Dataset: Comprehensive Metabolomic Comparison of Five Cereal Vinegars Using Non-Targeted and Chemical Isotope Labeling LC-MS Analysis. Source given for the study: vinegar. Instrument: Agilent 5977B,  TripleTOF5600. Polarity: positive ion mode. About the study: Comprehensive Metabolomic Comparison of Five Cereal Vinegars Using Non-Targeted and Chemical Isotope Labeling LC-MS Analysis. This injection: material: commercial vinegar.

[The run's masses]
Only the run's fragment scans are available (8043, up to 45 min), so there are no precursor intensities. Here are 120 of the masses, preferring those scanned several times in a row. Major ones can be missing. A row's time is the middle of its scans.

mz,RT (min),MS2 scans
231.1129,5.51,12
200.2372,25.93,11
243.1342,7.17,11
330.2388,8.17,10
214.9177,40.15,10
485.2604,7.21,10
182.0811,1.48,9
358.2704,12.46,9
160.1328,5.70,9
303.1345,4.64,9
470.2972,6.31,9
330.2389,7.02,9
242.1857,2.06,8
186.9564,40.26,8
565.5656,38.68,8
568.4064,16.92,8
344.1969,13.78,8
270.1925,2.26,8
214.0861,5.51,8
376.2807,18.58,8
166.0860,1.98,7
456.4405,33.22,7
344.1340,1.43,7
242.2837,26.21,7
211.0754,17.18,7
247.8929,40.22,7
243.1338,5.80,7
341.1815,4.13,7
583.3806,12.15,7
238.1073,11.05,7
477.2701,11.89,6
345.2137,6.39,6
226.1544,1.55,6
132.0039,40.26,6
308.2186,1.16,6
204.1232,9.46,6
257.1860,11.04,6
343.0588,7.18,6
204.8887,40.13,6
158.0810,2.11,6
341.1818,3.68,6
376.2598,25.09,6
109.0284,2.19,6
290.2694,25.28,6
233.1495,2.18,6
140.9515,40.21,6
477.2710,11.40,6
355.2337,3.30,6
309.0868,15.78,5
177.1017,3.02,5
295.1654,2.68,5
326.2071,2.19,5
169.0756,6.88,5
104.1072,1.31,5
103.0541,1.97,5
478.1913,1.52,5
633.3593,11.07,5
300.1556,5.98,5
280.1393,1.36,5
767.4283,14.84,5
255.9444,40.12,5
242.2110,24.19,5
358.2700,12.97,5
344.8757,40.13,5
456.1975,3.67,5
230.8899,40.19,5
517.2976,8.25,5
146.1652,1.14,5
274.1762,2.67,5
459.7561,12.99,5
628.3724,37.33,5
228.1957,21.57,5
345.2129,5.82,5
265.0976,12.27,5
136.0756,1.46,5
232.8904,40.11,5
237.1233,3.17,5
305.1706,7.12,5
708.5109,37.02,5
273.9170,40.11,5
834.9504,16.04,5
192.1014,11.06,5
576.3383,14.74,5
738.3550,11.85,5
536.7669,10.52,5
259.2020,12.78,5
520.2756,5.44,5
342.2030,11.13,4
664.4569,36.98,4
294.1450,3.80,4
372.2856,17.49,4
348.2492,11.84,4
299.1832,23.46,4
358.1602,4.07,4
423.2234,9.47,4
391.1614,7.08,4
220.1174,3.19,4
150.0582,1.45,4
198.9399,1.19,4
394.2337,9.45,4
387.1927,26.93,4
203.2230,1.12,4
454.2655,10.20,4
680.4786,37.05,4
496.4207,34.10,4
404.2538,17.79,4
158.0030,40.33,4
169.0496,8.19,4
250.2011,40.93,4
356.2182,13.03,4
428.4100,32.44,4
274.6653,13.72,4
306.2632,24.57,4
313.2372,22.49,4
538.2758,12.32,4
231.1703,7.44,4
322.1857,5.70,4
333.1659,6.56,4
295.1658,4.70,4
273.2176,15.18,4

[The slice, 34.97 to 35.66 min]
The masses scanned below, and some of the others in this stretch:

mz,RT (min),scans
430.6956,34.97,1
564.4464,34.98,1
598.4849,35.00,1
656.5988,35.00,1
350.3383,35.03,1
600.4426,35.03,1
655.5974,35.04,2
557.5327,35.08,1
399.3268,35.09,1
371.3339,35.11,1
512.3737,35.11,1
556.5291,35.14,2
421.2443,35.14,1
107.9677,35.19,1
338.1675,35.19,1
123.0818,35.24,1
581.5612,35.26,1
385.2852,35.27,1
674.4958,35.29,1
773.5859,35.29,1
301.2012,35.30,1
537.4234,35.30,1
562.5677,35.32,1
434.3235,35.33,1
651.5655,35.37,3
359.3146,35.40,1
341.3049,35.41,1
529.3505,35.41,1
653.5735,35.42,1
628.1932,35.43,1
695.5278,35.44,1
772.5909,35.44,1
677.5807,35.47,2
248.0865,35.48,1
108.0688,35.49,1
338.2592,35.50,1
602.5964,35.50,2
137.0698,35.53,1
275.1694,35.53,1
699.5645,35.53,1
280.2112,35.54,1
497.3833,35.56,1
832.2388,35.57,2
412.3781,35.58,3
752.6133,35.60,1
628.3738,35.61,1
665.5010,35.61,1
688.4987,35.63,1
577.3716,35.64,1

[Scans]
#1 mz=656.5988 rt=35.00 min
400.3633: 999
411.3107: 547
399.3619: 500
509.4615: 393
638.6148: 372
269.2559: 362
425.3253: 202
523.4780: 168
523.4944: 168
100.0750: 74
Tentative composition C39H79N2O5+. The selected precursor is its M+1 isotope peak.

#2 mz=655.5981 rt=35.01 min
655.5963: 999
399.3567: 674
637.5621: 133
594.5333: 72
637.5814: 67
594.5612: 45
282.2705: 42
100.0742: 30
Tentative composition C39H79N2O5+.
Candidates for C39H78N2O5 [M+H]+, with the chance of each:
  37% CCCCCCCCCCCCCCCC(=O)N(CCO)CC(O)CN(CCO)C(=O)CCCCCCCCCCCCCCC
  5% CCCCCCCCCCCCCCCC(=O)N(CCO)C(C(C)O)N(CCO)C(=O)CCCCCCCCCCCCCCC
  58% other
Peaks:
  655.5963 C39H79N2O5+ precursor
  399.3567 C23H47N2O3+

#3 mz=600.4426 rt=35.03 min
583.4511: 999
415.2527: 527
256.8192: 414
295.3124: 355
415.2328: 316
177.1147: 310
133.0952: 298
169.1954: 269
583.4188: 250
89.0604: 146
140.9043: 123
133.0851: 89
Precursor loses NH3 to 583.4188. Fragments with one fitting formula: 169.1954 C12H25+, 89.0604 C4H9O2+. No formula scored well. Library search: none.

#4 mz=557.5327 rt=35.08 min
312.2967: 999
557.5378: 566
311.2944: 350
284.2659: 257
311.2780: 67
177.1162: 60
Tentative composition C34H70NO4+. The selected precursor is its M+1 isotope peak.

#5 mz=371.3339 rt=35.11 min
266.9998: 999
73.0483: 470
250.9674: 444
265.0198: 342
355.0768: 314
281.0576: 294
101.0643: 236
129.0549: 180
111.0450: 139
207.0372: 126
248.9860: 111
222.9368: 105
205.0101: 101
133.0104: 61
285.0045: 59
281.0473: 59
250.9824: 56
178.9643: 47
Likely siloxane background ion.

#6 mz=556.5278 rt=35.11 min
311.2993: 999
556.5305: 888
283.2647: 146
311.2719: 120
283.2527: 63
Tentative composition C34H70NO4+. A better scan would help confirm this.

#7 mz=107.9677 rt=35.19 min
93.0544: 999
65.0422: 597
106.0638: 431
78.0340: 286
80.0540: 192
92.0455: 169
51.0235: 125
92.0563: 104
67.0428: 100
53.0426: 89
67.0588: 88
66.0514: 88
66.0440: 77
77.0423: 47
No formula scored well. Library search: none.

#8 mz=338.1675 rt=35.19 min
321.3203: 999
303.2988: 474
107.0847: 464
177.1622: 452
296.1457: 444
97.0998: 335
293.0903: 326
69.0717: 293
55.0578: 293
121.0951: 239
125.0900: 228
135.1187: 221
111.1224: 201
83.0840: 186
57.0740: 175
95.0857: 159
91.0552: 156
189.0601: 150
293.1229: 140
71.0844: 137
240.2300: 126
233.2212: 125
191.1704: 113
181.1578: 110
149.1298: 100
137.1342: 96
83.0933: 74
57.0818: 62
Fragments with one fitting formula: 95.0857 C7H11+, 91.0552 C7H7+. Commonly read as 91.0552 (benzyl or tropylium), though other structures fit. No formula scored well. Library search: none.

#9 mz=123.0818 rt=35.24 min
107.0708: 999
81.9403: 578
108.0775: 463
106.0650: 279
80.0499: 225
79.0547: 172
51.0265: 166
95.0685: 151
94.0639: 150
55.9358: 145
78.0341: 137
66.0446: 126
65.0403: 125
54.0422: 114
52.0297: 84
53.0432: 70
Fragments with one fitting formula: 79.0547 C6H7+. No formula scored well. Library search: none.

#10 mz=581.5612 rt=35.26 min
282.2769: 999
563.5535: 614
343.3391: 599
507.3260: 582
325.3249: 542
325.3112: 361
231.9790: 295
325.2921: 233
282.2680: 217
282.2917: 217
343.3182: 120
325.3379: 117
Tentative composition C36H73N2O3+.

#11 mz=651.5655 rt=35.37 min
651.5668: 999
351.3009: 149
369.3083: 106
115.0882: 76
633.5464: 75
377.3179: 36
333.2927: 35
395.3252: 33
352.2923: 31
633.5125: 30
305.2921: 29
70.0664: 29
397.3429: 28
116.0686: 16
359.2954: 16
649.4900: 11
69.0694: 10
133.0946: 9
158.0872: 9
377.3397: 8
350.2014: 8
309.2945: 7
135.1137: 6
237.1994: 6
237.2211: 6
[M+H]+ of C39H74N2O5; a weak lead is CCCCCCCCC=CCCCCCCCC(=O)OC(CCCCCCCC)CCCCCCC(=O)NC(CCCN)C(=O)O or something close to it.

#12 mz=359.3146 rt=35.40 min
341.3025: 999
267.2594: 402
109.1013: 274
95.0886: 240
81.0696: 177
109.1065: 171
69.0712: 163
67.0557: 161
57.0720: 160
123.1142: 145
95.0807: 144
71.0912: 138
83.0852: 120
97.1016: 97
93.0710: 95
The ion is C21H43O4+.

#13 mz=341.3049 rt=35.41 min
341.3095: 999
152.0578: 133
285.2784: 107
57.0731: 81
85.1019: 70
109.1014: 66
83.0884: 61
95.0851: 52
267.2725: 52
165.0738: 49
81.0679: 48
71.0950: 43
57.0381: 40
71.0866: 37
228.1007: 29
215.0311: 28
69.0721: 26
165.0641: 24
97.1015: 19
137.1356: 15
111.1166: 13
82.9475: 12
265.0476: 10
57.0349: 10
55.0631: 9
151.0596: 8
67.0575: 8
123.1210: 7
Fragments with one fitting formula: 111.1166 C8H15+, 109.1014 C8H13+, 97.1015 C7H13+, 95.0851 C7H11+, 85.1019 C6H13+. No formula scored well. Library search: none.

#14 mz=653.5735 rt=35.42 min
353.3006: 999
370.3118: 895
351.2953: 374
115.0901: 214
Tentative composition C39H75N2O5+. The selected precursor is its M+2 isotope peak.

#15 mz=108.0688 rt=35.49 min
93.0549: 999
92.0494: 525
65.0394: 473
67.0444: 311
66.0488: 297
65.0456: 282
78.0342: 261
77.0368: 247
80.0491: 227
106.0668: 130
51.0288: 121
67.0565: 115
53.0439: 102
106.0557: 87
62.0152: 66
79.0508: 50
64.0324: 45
Fragments with one fitting formula: 92.0494 C6H6N+, 80.0491 C5H6N+, 78.0342 C5H4N+, 65.0394 C5H5+. No formula scored well. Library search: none.

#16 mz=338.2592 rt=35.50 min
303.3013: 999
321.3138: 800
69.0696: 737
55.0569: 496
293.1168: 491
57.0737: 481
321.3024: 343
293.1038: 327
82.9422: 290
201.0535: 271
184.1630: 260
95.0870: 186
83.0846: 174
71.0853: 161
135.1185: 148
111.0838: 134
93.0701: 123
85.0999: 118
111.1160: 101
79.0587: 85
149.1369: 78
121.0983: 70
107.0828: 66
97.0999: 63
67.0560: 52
Fragments with one fitting formula: 93.0701 C7H9+, 71.0853 C5H11+, 69.0696 C5H9+. No formula scored well. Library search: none.

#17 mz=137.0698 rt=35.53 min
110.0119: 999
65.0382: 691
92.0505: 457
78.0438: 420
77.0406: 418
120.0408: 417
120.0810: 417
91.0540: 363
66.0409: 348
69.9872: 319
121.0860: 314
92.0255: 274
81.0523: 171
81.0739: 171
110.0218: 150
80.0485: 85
Fragments with one fitting formula: 91.0540 C7H7+, 65.0382 C5H5+. Commonly read as 91.0540 (benzyl or tropylium), though other structures fit. No formula scored well. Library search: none.

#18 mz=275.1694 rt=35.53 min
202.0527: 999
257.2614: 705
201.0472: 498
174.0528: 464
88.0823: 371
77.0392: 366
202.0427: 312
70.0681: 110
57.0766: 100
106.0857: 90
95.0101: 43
Fragments with one fitting formula: 106.0857 C4H12NO2+. No formula scored well. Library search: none.

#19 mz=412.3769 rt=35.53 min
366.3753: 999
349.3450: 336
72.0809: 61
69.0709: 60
C25H50NO3+; most likely C25H49NO3 as [M+H]+. No structure assigned. Class: Fatty Acyls.
Peaks:
  366.3753 C24H48NO+ (CH2O2 lost)
  72.0809 C4H10N+
  69.0709 C5H9+

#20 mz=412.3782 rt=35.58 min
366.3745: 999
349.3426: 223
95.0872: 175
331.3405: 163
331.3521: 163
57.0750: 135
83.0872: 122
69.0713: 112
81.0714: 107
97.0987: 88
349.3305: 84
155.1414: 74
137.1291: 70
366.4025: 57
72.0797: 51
C25H50NO3+; most likely C25H49NO3 as [M+H]+. No structure assigned.

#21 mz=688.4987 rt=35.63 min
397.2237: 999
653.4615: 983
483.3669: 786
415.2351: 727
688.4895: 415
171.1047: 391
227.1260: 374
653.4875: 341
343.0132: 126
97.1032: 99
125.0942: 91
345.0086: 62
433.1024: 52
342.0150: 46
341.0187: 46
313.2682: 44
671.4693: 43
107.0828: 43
The ion is C37H70NO10+. Class: Glycerolipids.
Peaks:
  653.4875 C37H67NO8+•
  653.4615 C37H65O9+ (H2O + NH3 lost)
  483.3669 C28H51O6+
  415.2351 C21H35O8+
  171.1047 C12H13N+•

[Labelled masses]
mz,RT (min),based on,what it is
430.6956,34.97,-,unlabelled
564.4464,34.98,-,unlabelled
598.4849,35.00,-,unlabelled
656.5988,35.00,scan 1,perhaps an isotope peak of C39H79N2O5+
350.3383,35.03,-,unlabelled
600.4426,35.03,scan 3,unlabelled
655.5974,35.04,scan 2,tentatively C39H79N2O5+
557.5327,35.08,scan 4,perhaps an isotope peak of C34H70NO4+
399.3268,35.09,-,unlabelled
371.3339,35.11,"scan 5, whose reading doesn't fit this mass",unlabelled
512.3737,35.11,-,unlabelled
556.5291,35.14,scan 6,tentatively C34H70NO4+
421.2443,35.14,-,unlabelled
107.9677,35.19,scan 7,unlabelled
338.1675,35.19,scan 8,unlabelled
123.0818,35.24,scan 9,unlabelled
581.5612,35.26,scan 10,tentatively C36H73N2O3+
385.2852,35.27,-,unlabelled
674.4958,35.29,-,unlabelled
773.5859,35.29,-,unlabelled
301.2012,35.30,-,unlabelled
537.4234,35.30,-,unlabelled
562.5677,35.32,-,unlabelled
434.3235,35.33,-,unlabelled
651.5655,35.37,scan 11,"tentatively CCCCCCCCC=CCCCCCCCC(=O)OC(CCCCCCCC)CCCCCCC(=O)NC(CCCN)C(=O)O or an isomer, C39H74N2O5 [M+H]+"
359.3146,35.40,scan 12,probably C21H43O4+
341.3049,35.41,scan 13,unlabelled
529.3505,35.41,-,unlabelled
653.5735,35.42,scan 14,perhaps an isotope peak of C39H75N2O5+
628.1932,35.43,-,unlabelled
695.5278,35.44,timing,probably [M+2Na-H]+ of the molecule that gives 651.5655 (C39H74N2O5)
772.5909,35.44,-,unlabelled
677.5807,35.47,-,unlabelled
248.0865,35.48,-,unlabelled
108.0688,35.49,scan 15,unlabelled
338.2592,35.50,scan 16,unlabelled
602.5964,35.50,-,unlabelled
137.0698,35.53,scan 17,unlabelled
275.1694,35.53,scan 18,unlabelled
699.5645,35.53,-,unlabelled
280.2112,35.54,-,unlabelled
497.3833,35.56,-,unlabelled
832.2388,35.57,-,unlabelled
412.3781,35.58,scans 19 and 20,probably C25H49NO3 [M+H]+
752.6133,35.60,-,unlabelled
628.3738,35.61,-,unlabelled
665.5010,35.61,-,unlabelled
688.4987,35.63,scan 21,C37H70NO10+
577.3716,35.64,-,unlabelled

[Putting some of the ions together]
- At 35.37 min, 2 masses probably come from one molecule, tentatively CCCCCCCCC=CCCCCCCCC(=O)OC(CCCCCCCC)CCCCCCC(=O)NC(CCCN)C(=O)O or an isomer (C39H74N2O5): 651.5655 [M+H]+ and 695.5278 [M+2Na-H]+.